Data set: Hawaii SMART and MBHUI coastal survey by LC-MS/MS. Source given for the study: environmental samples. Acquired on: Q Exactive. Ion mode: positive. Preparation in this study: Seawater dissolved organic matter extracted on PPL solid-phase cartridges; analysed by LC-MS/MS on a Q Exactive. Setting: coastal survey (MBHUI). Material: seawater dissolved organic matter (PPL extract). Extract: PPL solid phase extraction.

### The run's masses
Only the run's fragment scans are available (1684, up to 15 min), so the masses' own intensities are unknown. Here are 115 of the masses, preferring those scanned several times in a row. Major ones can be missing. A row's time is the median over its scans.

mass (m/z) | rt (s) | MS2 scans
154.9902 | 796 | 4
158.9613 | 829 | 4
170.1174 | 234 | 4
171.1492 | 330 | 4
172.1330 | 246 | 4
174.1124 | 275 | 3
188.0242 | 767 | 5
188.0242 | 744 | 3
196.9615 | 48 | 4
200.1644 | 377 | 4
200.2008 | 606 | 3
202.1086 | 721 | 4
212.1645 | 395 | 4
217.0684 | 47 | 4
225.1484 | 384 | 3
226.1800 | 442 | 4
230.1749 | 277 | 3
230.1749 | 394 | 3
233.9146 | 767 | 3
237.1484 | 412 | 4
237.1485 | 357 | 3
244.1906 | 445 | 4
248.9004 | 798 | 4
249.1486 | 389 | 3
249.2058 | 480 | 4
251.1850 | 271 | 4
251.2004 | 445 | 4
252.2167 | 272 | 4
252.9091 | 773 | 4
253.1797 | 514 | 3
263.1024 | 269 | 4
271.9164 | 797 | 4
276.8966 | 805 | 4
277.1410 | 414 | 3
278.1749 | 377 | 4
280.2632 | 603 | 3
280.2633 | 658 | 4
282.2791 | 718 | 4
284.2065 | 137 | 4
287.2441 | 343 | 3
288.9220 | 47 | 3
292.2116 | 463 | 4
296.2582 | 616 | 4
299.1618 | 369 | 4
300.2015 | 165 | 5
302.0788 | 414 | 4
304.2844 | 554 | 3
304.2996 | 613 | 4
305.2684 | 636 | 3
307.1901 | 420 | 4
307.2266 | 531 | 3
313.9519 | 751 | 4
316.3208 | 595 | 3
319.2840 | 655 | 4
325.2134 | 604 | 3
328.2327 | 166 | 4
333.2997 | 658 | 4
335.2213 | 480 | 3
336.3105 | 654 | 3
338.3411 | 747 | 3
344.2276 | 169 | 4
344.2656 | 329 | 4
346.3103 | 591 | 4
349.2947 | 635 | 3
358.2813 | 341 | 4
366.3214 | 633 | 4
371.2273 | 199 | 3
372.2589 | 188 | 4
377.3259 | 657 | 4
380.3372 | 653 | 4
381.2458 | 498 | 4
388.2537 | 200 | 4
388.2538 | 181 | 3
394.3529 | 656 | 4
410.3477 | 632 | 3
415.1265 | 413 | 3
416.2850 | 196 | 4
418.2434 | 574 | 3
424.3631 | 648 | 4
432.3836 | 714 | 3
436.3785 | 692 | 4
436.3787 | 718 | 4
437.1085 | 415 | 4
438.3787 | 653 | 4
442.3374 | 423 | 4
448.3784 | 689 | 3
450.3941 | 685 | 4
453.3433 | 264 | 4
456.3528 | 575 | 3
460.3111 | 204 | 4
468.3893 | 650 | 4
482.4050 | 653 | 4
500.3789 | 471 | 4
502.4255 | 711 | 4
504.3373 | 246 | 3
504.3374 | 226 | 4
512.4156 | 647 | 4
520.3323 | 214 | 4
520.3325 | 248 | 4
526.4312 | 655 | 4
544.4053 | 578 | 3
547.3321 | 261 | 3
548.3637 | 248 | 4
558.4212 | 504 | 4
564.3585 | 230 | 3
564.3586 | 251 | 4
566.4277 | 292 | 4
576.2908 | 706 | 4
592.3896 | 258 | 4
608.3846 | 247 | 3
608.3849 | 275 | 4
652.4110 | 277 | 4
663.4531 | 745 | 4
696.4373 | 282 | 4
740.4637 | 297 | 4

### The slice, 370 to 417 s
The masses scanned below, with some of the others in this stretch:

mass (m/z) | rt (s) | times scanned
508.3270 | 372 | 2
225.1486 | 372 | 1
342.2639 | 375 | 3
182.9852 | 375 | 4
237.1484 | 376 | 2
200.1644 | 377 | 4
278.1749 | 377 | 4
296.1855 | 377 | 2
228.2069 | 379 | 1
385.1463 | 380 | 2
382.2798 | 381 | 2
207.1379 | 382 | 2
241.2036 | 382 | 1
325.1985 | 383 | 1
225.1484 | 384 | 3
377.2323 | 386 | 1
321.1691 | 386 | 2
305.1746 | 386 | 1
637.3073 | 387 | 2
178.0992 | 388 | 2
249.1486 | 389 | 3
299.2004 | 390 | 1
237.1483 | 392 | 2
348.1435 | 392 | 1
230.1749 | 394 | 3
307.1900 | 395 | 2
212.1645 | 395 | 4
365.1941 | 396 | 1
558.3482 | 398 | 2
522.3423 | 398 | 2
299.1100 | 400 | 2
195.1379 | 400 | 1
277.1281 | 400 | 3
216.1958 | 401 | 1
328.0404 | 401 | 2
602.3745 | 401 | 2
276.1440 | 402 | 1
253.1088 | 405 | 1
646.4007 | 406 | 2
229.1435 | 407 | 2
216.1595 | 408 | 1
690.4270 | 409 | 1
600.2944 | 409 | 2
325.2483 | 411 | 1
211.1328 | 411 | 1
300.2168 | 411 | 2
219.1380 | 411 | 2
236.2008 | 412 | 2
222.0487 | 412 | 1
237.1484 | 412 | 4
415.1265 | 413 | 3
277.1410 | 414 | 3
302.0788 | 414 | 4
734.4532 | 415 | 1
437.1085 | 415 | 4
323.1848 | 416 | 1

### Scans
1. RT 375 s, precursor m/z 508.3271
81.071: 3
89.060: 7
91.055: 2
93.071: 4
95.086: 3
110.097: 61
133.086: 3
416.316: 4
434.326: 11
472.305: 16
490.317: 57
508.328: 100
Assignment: The ion is C28H46NO7+. Confidence 1.00.
Peaks: m/z 81.071 C6H9+ | m/z 93.071 C7H9+ | m/z 95.086 C7H11+ | m/z 110.097 C7H12N+ | m/z 416.316 C26H42NO3+ (loss of C2H4O4) | m/z 490.317 C28H44NO6+ (loss of H2O) | m/z 508.328 precursor

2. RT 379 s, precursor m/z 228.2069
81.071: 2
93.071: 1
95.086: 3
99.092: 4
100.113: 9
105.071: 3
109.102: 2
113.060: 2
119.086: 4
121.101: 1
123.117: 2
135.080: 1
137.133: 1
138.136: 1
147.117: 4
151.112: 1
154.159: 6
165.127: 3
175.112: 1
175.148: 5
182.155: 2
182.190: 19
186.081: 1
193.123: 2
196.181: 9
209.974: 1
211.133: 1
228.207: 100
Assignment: Ion formula probably C12H26N3O+. Confidence 0.51.
Peaks: m/z 81.071 C6H9+ (loss of C6H17N3O) | m/z 93.071 C7H9+ | m/z 95.086 C7H11+ (loss of C5H15N3O) | m/z 99.092 C5H11N2+ (loss of C7H15NO) | m/z 100.113 C6H14N+ (loss of C6H12N2O) | m/z 105.071 C8H9+ | m/z 109.102 C8H13+ (loss of C4H13N3O) | m/z 119.086 C9H11+ | m/z 121.101 C9H13+ | m/z 123.117 C9H15+ (loss of C3H11N3O) | m/z 137.133 C10H17+ (loss of C2H9N3O) | m/z 154.159 C10H20N+ (loss of C2H6N2O) | m/z 182.155 C11H20NO+ (loss of CH6N2) | m/z 196.181 C11H22N3+ (loss of CH4O) | m/z 228.207 precursor

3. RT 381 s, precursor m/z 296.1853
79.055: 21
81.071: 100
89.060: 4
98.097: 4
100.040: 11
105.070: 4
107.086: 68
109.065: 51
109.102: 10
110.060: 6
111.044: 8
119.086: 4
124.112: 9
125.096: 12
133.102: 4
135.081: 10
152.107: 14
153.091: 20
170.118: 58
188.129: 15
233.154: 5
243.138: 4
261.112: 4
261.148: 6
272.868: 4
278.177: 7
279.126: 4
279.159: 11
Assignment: The ion is C16H26NO4+. Confidence 1.00.
Peaks: m/z 79.055 C6H7+ | m/z 81.071 C6H9+ | m/z 98.097 C6H12N+ (loss of C10H14O4) | m/z 100.040 C4H6NO2+ (loss of C12H20O2) | m/z 107.086 C8H11+ (loss of C8H15NO4) | m/z 109.065 C7H9O+ (loss of C9H17NO3) | m/z 109.102 C8H13+ (loss of C8H13NO4) | m/z 110.060 C6H8NO+ (loss of C10H18O3) | m/z 111.044 C6H7O2+ (loss of C10H19NO2) | m/z 124.112 C8H14N+ (loss of C8H12O4) | m/z 125.096 C8H13O+ (loss of C8H13NO3) | m/z 133.102 C10H13+ (loss of C6H13NO4) | m/z 135.081 C9H11O+ (loss of C7H15NO3) | m/z 152.107 C9H14NO+ (loss of C7H12O3) | m/z 153.091 C9H13O2+ (loss of C7H13NO2) | m/z 170.118 C9H16NO2+ (loss of C7H10O2) | m/z 188.129 C9H18NO3+ (loss of C7H8O) | m/z 233.154 C15H21O2+ (loss of CH5NO2) | m/z 243.138 C16H19O2+ (loss of 2 H2O + NH3) | m/z 261.148 C16H21O3+ (loss of H2O + NH3) | m/z 279.159 C16H23O4+ (loss of NH3)

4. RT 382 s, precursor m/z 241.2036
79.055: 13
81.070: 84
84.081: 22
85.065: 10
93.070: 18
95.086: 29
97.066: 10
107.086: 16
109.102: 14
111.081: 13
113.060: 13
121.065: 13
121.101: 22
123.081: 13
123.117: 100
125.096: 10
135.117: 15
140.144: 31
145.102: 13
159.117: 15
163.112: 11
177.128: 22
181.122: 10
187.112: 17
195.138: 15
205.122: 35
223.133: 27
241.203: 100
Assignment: Small ions: 140.144 C9H18N+, 84.081 C5H10N+. Often a marker: 84.081 (lysine or pipecolate immonium); isomers are possible. No formula scored well. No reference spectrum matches.

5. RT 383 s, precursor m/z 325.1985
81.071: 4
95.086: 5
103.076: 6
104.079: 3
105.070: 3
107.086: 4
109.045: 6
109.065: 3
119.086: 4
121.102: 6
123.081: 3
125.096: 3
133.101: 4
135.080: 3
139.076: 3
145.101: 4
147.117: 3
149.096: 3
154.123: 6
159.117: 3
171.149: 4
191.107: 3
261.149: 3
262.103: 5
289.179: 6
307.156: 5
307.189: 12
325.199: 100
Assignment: Neutral losses: H2O to 307.189, 2 H2O to 289.179. Small ions: 171.149 C9H19N2O+, 159.117 C12H15+, 154.123 C9H16NO+, 147.117 C11H15+, 145.101 C11H13+, 133.101 C10H13+, 125.096 C8H13O+, 123.081 C8H11O+, 121.102 C9H13+, 119.086 C9H11+, 109.065 C7H9O+, 107.086 C8H11+, 105.070 C8H9+, 103.076 C5H11O2+, 95.086 C7H11+, 81.071 C6H9+. No formula scored well. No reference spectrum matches.

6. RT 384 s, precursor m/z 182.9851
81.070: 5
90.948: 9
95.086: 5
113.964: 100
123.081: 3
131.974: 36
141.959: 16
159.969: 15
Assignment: Likely inorganic or metal-containing ion. A better scan would help confirm this. Confidence 0.78.

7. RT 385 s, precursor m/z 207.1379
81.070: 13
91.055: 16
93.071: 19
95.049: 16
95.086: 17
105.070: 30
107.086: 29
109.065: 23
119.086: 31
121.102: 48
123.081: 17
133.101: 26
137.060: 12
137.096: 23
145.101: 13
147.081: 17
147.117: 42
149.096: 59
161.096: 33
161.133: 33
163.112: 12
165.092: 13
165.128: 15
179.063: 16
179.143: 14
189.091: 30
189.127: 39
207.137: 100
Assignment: Neutral losses: H2O to 189.127, CH2O2 to 161.133, C2H6O to 161.096, C2H4O2 to 147.117. Candidate ion formulas, none certain: C13H19O2+ 0.95. Assuming C13H19O2+: fragment formulas: 189.127 C13H17O+, 179.143 C12H19O+, 165.128 C11H17O+, 165.092 C10H13O2+, 163.112 C11H15O+, 161.133 C12H17+, 161.096 C11H13O+, 149.096 C10H13O+, 147.117 C11H15+, 147.081 C10H11O+, 145.101 C11H13+, 137.096 C9H13O+, 137.060 C8H9O2+, 133.101 C10H13+, 123.081 C8H11O+, 121.102 C9H13+, 119.086 C9H11+, 109.065 C7H9O+, 107.086 C8H11+, 105.070 C8H9+, 95.086 C7H11+, 95.049 C6H7O+, 93.071 C7H9+, 91.055 C7H7+, 81.070 C6H9+. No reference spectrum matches.

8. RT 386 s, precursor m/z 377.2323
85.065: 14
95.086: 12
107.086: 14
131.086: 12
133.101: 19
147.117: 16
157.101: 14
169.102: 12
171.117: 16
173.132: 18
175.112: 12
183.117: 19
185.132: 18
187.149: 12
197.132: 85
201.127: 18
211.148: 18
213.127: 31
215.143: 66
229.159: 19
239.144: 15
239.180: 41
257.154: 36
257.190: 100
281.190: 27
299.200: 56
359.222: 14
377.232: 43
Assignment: The ion is C22H33O5+. Confidence 1.00.
Peaks: m/z 85.065 C5H9O+ | m/z 95.086 C7H11+ | m/z 107.086 C8H11+ | m/z 131.086 C10H11+ | m/z 133.101 C10H13+ | m/z 147.117 C11H15+ | m/z 157.101 C12H13+ | m/z 169.102 C13H13+ | m/z 171.117 C13H15+ | m/z 173.132 C13H17+ | m/z 175.112 C12H15O+ | m/z 183.117 C14H15+ (loss of C8H18O5) | m/z 185.132 C14H17+ (loss of C8H16O5) | m/z 187.149 C14H19+ (loss of C8H14O5) | m/z 197.132 C15H17+ (loss of C7H16O5) | m/z 201.127 C14H17O+ (loss of C8H16O4) | m/z 211.148 C16H19+ (loss of C6H14O5) | m/z 213.127 C15H17O+ (loss of C7H16O4) | m/z 215.143 C15H19O+ (loss of C7H14O4) | m/z 229.159 C16H21O+ (loss of C6H12O4) | m/z 239.180 C18H23+ (loss of C4H10O5) | m/z 257.154 C17H21O2+ (loss of C5H12O3) | m/z 257.190 C18H25O+ (loss of C4H8O4) | m/z 377.232 precursor

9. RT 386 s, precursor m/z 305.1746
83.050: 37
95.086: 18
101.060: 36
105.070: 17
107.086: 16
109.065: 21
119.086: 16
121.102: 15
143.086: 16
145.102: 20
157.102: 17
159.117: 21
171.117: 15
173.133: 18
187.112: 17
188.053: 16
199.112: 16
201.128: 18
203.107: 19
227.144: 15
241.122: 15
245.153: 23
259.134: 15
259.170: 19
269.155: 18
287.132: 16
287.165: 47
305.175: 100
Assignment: The ion is C18H25O4+. Confidence 1.00.
Peaks: m/z 83.050 C5H7O+ | m/z 95.086 C7H11+ | m/z 101.060 C5H9O2+ | m/z 105.070 C8H9+ | m/z 107.086 C8H11+ (loss of C10H14O4) | m/z 109.065 C7H9O+ (loss of C11H16O3) | m/z 119.086 C9H11+ (loss of C9H14O4) | m/z 121.102 C9H13+ (loss of C9H12O4) | m/z 143.086 C11H11+ (loss of C7H14O4) | m/z 145.102 C11H13+ (loss of C7H12O4) | m/z 157.102 C12H13+ (loss of C6H12O4) | m/z 159.117 C12H15+ (loss of C6H10O4) | m/z 171.117 C13H15+ (loss of C5H10O4) | m/z 173.133 C13H17+ (loss of C5H8O4) | m/z 187.112 C13H15O+ (loss of C5H10O3) | m/z 199.112 C14H15O+ (loss of C4H10O3) | m/z 201.128 C14H17O+ (loss of C4H8O3) | m/z 203.107 C13H15O2+ (loss of C5H10O2) | m/z 227.144 C16H19O+ (loss of C2H6O3) | m/z 241.122 C16H17O2+ | m/z 259.134 C16H19O3+ (loss of C2H6O) | m/z 259.170 C17H23O2+ (loss of CH2O2) | m/z 269.155 C18H21O2+ (loss of 2 H2O) | m/z 287.165 C18H23O3+ (loss of H2O) | m/z 305.175 precursor

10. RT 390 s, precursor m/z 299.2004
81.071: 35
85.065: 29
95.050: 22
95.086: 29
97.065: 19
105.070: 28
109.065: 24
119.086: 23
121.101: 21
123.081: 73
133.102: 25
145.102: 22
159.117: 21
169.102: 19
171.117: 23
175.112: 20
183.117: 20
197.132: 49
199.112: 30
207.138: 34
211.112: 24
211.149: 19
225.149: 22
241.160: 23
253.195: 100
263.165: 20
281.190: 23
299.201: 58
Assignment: The ion is C20H27O2+. Confidence 1.00.
Peaks: m/z 81.071 C6H9+ | m/z 85.065 C5H9O+ | m/z 95.050 C6H7O+ | m/z 95.086 C7H11+ | m/z 97.065 C6H9O+ | m/z 105.070 C8H9+ (loss of C12H18O2) | m/z 109.065 C7H9O+ (loss of C13H18O) | m/z 119.086 C9H11+ (loss of C11H16O2) | m/z 121.101 C9H13+ (loss of C11H14O2) | m/z 123.081 C8H11O+ (loss of C12H16O) | m/z 133.102 C10H13+ (loss of C10H14O2) | m/z 145.102 C11H13+ (loss of C9H14O2) | m/z 159.117 C12H15+ (loss of C8H12O2) | m/z 169.102 C13H13+ (loss of C7H14O2) | m/z 171.117 C13H15+ (loss of C7H12O2) | m/z 175.112 C12H15O+ (loss of C8H12O) | m/z 183.117 C14H15+ (loss of C6H12O2) | m/z 197.132 C15H17+ (loss of C5H10O2) | m/z 199.112 C14H15O+ (loss of C6H12O) | m/z 207.138 C13H19O2+ (loss of C7H8) | m/z 211.112 C15H15O+ (loss of C5H12O) | m/z 211.149 C16H19+ (loss of C4H8O2) | m/z 241.160 C17H21O+ (loss of C3H6O) | m/z 253.195 C19H25+ (loss of CH2O2) | m/z 281.190 C20H25O+ (loss of H2O) | m/z 299.201 precursor

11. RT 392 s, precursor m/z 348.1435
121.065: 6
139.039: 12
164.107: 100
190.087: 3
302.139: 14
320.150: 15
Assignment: The ion is C18H22NO6+. Confidence 0.94.
Peaks: m/z 121.065 C8H9O+ | m/z 139.039 C7H7O3+ | m/z 164.107 C10H14NO+ (loss of C8H8O5) | m/z 302.139 C17H20NO4+ (loss of CH2O2) | m/z 320.150 C17H22NO5+ (loss of CO)

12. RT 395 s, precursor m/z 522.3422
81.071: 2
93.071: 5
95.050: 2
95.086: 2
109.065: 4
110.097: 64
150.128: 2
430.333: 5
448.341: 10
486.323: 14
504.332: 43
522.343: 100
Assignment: The ion is C29H48NO7+. Confidence 1.00.
Peaks: m/z 93.071 C7H9+ | m/z 109.065 C7H9O+ | m/z 110.097 C7H12N+ | m/z 430.333 C27H44NO3+ (loss of C2H4O4) | m/z 486.323 C29H44NO5+ (loss of 2 H2O) | m/z 504.332 C29H46NO6+ (loss of H2O) | m/z 522.343 precursor

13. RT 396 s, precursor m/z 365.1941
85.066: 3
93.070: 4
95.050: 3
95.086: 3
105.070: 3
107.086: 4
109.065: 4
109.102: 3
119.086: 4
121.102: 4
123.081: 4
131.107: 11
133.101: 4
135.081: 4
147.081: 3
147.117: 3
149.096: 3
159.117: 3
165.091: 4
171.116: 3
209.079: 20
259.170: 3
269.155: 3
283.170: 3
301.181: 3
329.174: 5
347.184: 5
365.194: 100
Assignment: Neutral losses: 2 H2O to 329.174. Small ions: 159.117 C12H15+, 149.096 C10H13O+, 135.081 C9H11O+, 133.101 C10H13+, 131.107 C7H15O2+, 123.081 C8H11O+, 121.102 C9H13+, 119.086 C9H11+, 109.102 C8H13+, 109.065 C7H9O+, 107.086 C8H11+, 105.070 C8H9+, 95.086 C7H11+, 95.050 C6H7O+, 93.070 C7H9+, 85.066 C5H9O+. Candidate ion formulas, none certain: C18H30NaO6+ 0.17. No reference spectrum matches.

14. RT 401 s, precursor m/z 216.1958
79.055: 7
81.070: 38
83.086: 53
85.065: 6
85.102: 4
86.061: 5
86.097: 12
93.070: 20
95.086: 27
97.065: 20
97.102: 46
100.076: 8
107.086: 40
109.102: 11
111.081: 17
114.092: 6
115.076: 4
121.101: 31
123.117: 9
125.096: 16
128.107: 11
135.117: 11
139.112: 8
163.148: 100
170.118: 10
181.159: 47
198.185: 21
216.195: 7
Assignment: The ion is C12H26NO2+. Confidence 1.00.
Peaks: m/z 79.055 C6H7+ | m/z 81.070 C6H9+ | m/z 83.086 C6H11+ (loss of C6H15NO2) | m/z 85.065 C5H9O+ (loss of C7H17NO) | m/z 85.102 C6H13+ (loss of C6H13NO2) | m/z 86.061 C4H8NO+ (loss of C8H18O) | m/z 86.097 C5H12N+ (loss of C7H14O2) | m/z 93.070 C7H9+ | m/z 95.086 C7H11+ | m/z 97.065 C6H9O+ | m/z 97.102 C7H13+ (loss of C5H13NO2) | m/z 100.076 C5H10NO+ (loss of C7H16O) | m/z 107.086 C8H11+ | m/z 109.102 C8H13+ | m/z 111.081 C7H11O+ | m/z 114.092 C6H12NO+ (loss of C6H14O) | m/z 115.076 C6H11O2+ (loss of C6H15N) | m/z 121.101 C9H13+ | m/z 123.117 C9H15+ | m/z 128.107 C7H14NO+ (loss of C5H12O) | m/z 135.117 C10H15+ | m/z 139.112 C9H15O+ | m/z 163.148 C12H19+ (loss of 2 H2O + NH3) | m/z 181.159 C12H21O+ (loss of H2O + NH3) | m/z 198.185 C12H24NO+ (loss of H2O) | m/z 216.195 precursor

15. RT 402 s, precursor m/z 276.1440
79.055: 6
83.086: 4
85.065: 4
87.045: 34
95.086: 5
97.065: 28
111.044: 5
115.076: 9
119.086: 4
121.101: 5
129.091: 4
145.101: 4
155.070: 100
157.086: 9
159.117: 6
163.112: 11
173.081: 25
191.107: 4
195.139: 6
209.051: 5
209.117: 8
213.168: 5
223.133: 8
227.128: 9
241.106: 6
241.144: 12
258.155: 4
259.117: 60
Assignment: C12H22NO6+; most likely C12H18O6 as [M+NH4]+. No structure assigned. Confidence 0.93.
Peaks: m/z 79.055 C6H7+ (loss of C6H15NO6) | m/z 87.045 C4H7O2+ (loss of C8H15NO4) | m/z 95.086 C7H11+ (loss of C5H11NO6) | m/z 97.065 C6H9O+ (loss of C6H13NO5) | m/z 111.044 C6H7O2+ (loss of C6H15NO4) | m/z 115.076 C6H11O2+ (loss of C6H11NO4) | m/z 121.101 C9H13+ (loss of C3H9NO6) | m/z 129.091 C7H13O2+ (loss of C5H9NO4) | m/z 155.070 C8H11O3+ (loss of C4H11NO3) | m/z 157.086 C8H13O3+ (loss of C4H9NO3) | m/z 163.112 C11H15O+ | m/z 173.081 C8H13O4+ (loss of C4H9NO2)

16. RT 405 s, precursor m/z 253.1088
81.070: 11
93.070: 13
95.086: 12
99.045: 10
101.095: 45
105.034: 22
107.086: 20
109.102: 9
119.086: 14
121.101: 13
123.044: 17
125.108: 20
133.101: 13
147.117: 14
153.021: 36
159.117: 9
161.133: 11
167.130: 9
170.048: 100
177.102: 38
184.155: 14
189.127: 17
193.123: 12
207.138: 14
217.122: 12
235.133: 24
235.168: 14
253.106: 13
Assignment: Small ions: 161.133 C12H17+, 159.117 C12H15+, 147.117 C11H15+, 133.101 C10H13+, 125.108 C7H13N2+, 123.044 C7H7O2+, 121.101 C9H13+, 119.086 C9H11+, 109.102 C8H13+, 107.086 C8H11+, 99.045 C5H7O2+, 95.086 C7H11+, 93.070 C7H9+, 81.070 C6H9+. No formula scored well. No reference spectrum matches.

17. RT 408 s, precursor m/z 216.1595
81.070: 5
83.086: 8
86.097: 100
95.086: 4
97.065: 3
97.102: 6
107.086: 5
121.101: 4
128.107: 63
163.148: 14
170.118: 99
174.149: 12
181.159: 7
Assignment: C11H21NO3, seen as [M+H]+; assigned to Ethyl 3-(N-butylacetamido)propionate, CCCCN(CCC(=O)OCC)C(C)=O. Confidence 0.94. Class: Carboxylic acids and derivatives.
Possible structures for C11H21NO3 [M+H]+ (probability): Ethyl 3-(N-butylacetamido)propionate, CCCCN(CCC(=O)OCC)C(C)=O 94% | none of these 6%
Peaks: m/z 81.070 C6H9+ (loss of C5H13NO3) | m/z 83.086 C6H11+ (loss of C5H11NO3) | m/z 86.097 C5H12N+ (loss of C6H10O3) | m/z 97.102 C7H13+ (loss of C4H9NO3) | m/z 107.086 C8H11+ | m/z 121.101 C9H13+ | m/z 128.107 C7H14NO+ (piece *CN(CCCC)C(C)=O) | m/z 170.118 C9H16NO2+ (loss of C2H6O) | m/z 174.149 C9H20NO2+ (loss of C2H2O)

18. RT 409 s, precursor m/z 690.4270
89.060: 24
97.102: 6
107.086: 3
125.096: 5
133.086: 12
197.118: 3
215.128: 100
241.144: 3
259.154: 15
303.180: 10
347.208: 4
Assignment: C31H64NO15+; most likely C31H60O15 as [M+NH4]+. No structure assigned. Confidence 0.98.
Possible structures for C31H60O15 [M+NH4]+ (probability): O=C(O)CCCCCCCC(=O)OCCOCCOCCOCCOCCOCCOCCOCCOCCOCCOCCO (in silico) 20% | none of these 80%
Peaks: m/z 89.060 C4H9O2+ | m/z 97.102 C7H13+ | m/z 125.096 C8H13O+ | m/z 133.086 C6H13O3+ | m/z 215.128 C11H19O4+ | m/z 259.154 C13H23O5+ | m/z 303.180 C15H27O6+

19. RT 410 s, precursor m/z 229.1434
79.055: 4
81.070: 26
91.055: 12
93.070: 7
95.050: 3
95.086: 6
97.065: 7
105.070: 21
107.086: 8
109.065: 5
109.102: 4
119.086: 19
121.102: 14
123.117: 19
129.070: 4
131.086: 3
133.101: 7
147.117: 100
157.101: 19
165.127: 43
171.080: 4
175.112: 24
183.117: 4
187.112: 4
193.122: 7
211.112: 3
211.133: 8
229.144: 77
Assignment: Level 3: C12H20O4 | [M+H]+ | FA 12:2;O2 or isomer. Class: fatty acid.
Peaks: m/z 79.055 C6H7+ (loss of C6H14O4) | m/z 81.070 C6H9+ (loss of C6H12O4) | m/z 91.055 C7H7+ | m/z 93.070 C7H9+ (loss of C5H12O4) | m/z 95.050 C6H7O+ (loss of C6H14O3) | m/z 95.086 C7H11+ (loss of C5H10O4) | m/z 97.065 C6H9O+ (loss of C6H12O3) | m/z 105.070 C8H9+ | m/z 107.086 C8H11+ (loss of C4H10O4) | m/z 109.065 C7H9O+ (loss of C5H12O3) | m/z 109.102 C8H13+ (loss of C4H8O4) | m/z 119.086 C9H11+ | m/z 121.102 C9H13+ (loss of C3H8O4) | m/z 123.117 C9H15+ (loss of C3H6O4) | m/z 129.070 C10H9+ | m/z 133.101 C10H13+ | m/z 147.117 C11H15+ | m/z 157.101 C12H13+ | m/z 165.127 C11H17O+ (loss of CH2O2 + H2O) | m/z 175.112 C12H15O+ (loss of 3 H2O) | m/z 193.122 C12H17O2+ (loss of 2 H2O) | m/z 229.144 precursor

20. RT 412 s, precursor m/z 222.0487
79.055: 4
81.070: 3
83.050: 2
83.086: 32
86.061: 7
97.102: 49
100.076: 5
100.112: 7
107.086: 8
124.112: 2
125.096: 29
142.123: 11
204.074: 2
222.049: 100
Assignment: Tentatively 8-bromooctanamide, NC(=O)CCCCCCCBr (C8H16BrNO, [M+H]+). Confidence 0.51. Class: Fatty Acyls.
Possible structures for C8H16BrNO [M+H]+ (probability): 8-bromooctanamide, NC(=O)CCCCCCCBr 51% | none of these 49%
Peaks: m/z 79.055 C6H7+ | m/z 81.070 C6H9+ | m/z 83.086 C6H11+ (loss of C2H6BrNO) | m/z 86.061 C4H8NO+ (loss of C4H9Br) | m/z 97.102 C7H13+ (loss of CH4BrNO) | m/z 100.076 C5H10NO+ (loss of C3H7Br) | m/z 100.112 C6H14N+ (loss of C2H3BrO) | m/z 107.086 C8H11+ | m/z 142.123 C8H16NO+ (loss of HBr) | m/z 222.049 precursor

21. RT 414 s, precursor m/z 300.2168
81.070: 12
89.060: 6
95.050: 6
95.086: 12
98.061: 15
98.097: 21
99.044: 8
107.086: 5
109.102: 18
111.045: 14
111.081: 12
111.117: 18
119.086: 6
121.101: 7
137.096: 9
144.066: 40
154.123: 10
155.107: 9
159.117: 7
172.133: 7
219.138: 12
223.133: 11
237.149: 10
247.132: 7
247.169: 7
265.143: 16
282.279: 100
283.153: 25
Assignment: The ion is C16H30NO4+. Confidence 0.97.
Peaks: m/z 81.070 C6H9+ | m/z 95.050 C6H7O+ | m/z 95.086 C7H11+ | m/z 98.061 C5H8NO+ | m/z 98.097 C6H12N+ | m/z 99.044 C5H7O2+ | m/z 107.086 C8H11+ (loss of C8H19NO4) | m/z 109.102 C8H13+ (loss of C8H17NO4) | m/z 111.045 C6H7O2+ (loss of C10H23NO2) | m/z 111.081 C7H11O+ (loss of C9H19NO3) | m/z 111.117 C8H15+ (loss of C8H15NO4) | m/z 119.086 C9H11+ | m/z 121.101 C9H13+ (loss of C7H17NO4) | m/z 137.096 C9H13O+ (loss of C7H17NO3) | m/z 144.066 C6H10NO3+ (loss of C10H20O) | m/z 154.123 C9H16NO+ (loss of C7H14O3) | m/z 155.107 C9H15O2+ (loss of C7H15NO2) | m/z 159.117 C12H15+ | m/z 172.133 C9H18NO2+ (loss of C7H12O2) | m/z 219.138 C14H19O2+ | m/z 223.133 C13H19O3+ | m/z 237.149 C14H21O3+ | m/z 247.169 C16H23O2+ (loss of 2 H2O + NH3)

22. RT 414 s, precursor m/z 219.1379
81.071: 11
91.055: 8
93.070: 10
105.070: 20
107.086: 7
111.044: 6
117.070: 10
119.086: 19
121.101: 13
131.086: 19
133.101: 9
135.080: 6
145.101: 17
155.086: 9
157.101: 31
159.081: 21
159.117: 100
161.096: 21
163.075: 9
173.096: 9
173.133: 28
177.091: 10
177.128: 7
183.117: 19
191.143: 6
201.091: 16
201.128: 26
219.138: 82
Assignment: The ion is C14H19O2+. Confidence 1.00.
Peaks: m/z 81.071 C6H9+ (loss of C8H10O2) | m/z 91.055 C7H7+ (loss of C7H12O2) | m/z 93.070 C7H9+ (loss of C7H10O2) | m/z 105.070 C8H9+ (loss of C6H10O2) | m/z 107.086 C8H11+ (loss of C6H8O2) | m/z 111.044 C6H7O2+ (loss of C8H12) | m/z 117.070 C9H9+ (loss of C5H10O2) | m/z 119.086 C9H11+ (loss of C5H8O2) | m/z 121.101 C9H13+ (loss of C5H6O2) | m/z 131.086 C10H11+ (loss of C4H8O2) | m/z 133.101 C10H13+ (loss of C4H6O2) | m/z 135.080 C9H11O+ (loss of C5H8O) | m/z 145.101 C11H13+ (loss of C3H6O2) | m/z 155.086 C12H11+ | m/z 157.101 C12H13+ (loss of C2H6O2) | m/z 159.081 C11H11O+ (loss of C3H8O) | m/z 159.117 C12H15+ (loss of C2H4O2) | m/z 161.096 C11H13O+ (loss of C3H6O) | m/z 173.096 C12H13O+ (loss of C2H6O) | m/z 173.133 C13H17+ (loss of CH2O2) | m/z 177.091 C11H13O2+ (loss of C3H6) | m/z 177.128 C12H17O+ (loss of C2H2O) | m/z 183.117 C14H15+ (loss of 2 H2O) | m/z 191.143 C13H19O+ (loss of CO) | m/z 201.128 C14H17O+ (loss of H2O) | m/z 219.138 precursor

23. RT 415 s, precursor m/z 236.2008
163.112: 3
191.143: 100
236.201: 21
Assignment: The ion is C15H26NO+. Confidence 1.00.
Peaks: m/z 191.143 C13H19O+ (loss of C2H7N) | m/z 236.201 precursor

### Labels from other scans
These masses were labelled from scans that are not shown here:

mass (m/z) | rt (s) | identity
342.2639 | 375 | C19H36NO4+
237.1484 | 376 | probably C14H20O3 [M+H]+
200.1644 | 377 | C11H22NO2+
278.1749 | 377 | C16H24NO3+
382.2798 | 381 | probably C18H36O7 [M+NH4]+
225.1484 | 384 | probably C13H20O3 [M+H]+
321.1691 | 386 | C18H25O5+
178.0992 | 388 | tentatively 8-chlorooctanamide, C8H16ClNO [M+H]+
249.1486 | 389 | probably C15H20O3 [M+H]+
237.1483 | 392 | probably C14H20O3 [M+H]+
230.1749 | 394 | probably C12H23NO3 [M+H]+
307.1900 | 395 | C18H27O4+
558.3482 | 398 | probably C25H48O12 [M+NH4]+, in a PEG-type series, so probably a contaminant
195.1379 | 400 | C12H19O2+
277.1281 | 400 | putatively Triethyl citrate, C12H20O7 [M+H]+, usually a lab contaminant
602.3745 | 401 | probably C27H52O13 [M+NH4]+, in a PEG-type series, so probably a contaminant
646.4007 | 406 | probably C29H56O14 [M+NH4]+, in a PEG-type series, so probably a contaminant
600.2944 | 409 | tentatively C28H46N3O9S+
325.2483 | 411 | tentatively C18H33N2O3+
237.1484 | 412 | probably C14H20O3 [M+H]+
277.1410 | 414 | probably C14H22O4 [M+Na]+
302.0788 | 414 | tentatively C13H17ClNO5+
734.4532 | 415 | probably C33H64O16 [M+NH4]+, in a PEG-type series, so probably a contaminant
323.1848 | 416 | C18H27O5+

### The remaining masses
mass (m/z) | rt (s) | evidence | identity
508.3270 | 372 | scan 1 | C28H46NO7+
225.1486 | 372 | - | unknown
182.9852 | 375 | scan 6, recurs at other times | probably an inorganic or metal-containing ion (perhaps background, or a peak's tail)
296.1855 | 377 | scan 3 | C16H26NO4+
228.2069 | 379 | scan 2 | tentatively C12H26N3O+
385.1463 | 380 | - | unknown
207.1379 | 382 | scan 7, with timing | probably [M+H-H2O]+ of the molecule that gives 225.1484 (C13H20O3)
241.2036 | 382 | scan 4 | unknown
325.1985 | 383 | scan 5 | unknown
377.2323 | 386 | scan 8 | C22H33O5+
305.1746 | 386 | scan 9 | C18H25O4+
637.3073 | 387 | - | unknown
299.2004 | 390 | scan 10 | C20H27O2+
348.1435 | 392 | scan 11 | C18H22NO6+
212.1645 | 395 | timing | probably [M+H-H2O]+ of the molecule that gives 230.1749 (C12H23NO3)
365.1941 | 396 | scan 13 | unknown
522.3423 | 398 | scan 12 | C29H48NO7+
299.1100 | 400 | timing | probably [M+Na]+ of the molecule that gives 277.1281 (putatively Triethyl citrate), usually a lab contaminant
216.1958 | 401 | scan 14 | C12H26NO2+
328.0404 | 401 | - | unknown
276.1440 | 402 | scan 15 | probably C12H18O6 [M+NH4]+
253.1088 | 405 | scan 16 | unknown
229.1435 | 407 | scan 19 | tentatively FA 12:2;O2 or an isomer, C12H20O4 [M+H]+
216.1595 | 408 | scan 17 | Ethyl 3-(N-butylacetamido)propionate, C11H21NO3 [M+H]+
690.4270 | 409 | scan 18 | probably C31H60O15 [M+NH4]+, in a PEG-type series, so probably a contaminant
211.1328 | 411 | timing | probably [M+H-H2O]+ of the molecule that gives 229.1435 (tentatively FA 12:2;O2 or an isomer)
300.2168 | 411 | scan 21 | C16H30NO4+
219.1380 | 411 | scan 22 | C14H19O2+
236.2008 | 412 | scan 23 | C15H26NO+
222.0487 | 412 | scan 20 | tentatively 8-bromooctanamide, C8H16BrNO [M+H]+
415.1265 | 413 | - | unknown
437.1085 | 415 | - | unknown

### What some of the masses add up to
- At 384 s, 2 masses probably come from one molecule, C13H20O3: 225.1484 [M+H]+ and 207.1379 [M+H-H2O]+.
- At 394 s, 2 masses probably come from one molecule, C12H23NO3: 230.1749 [M+H]+ and 212.1645 [M+H-H2O]+.
- At 400 s, 2 masses probably come from one molecule, putatively Triethyl citrate (C12H20O7), usually a lab contaminant: 277.1281 [M+H]+ and 299.1100 [M+Na]+.
- At 407 s, 2 masses probably come from one molecule, tentatively FA 12:2;O2 or an isomer (C12H20O4): 229.1435 [M+H]+ and 211.1328 [M+H-H2O]+.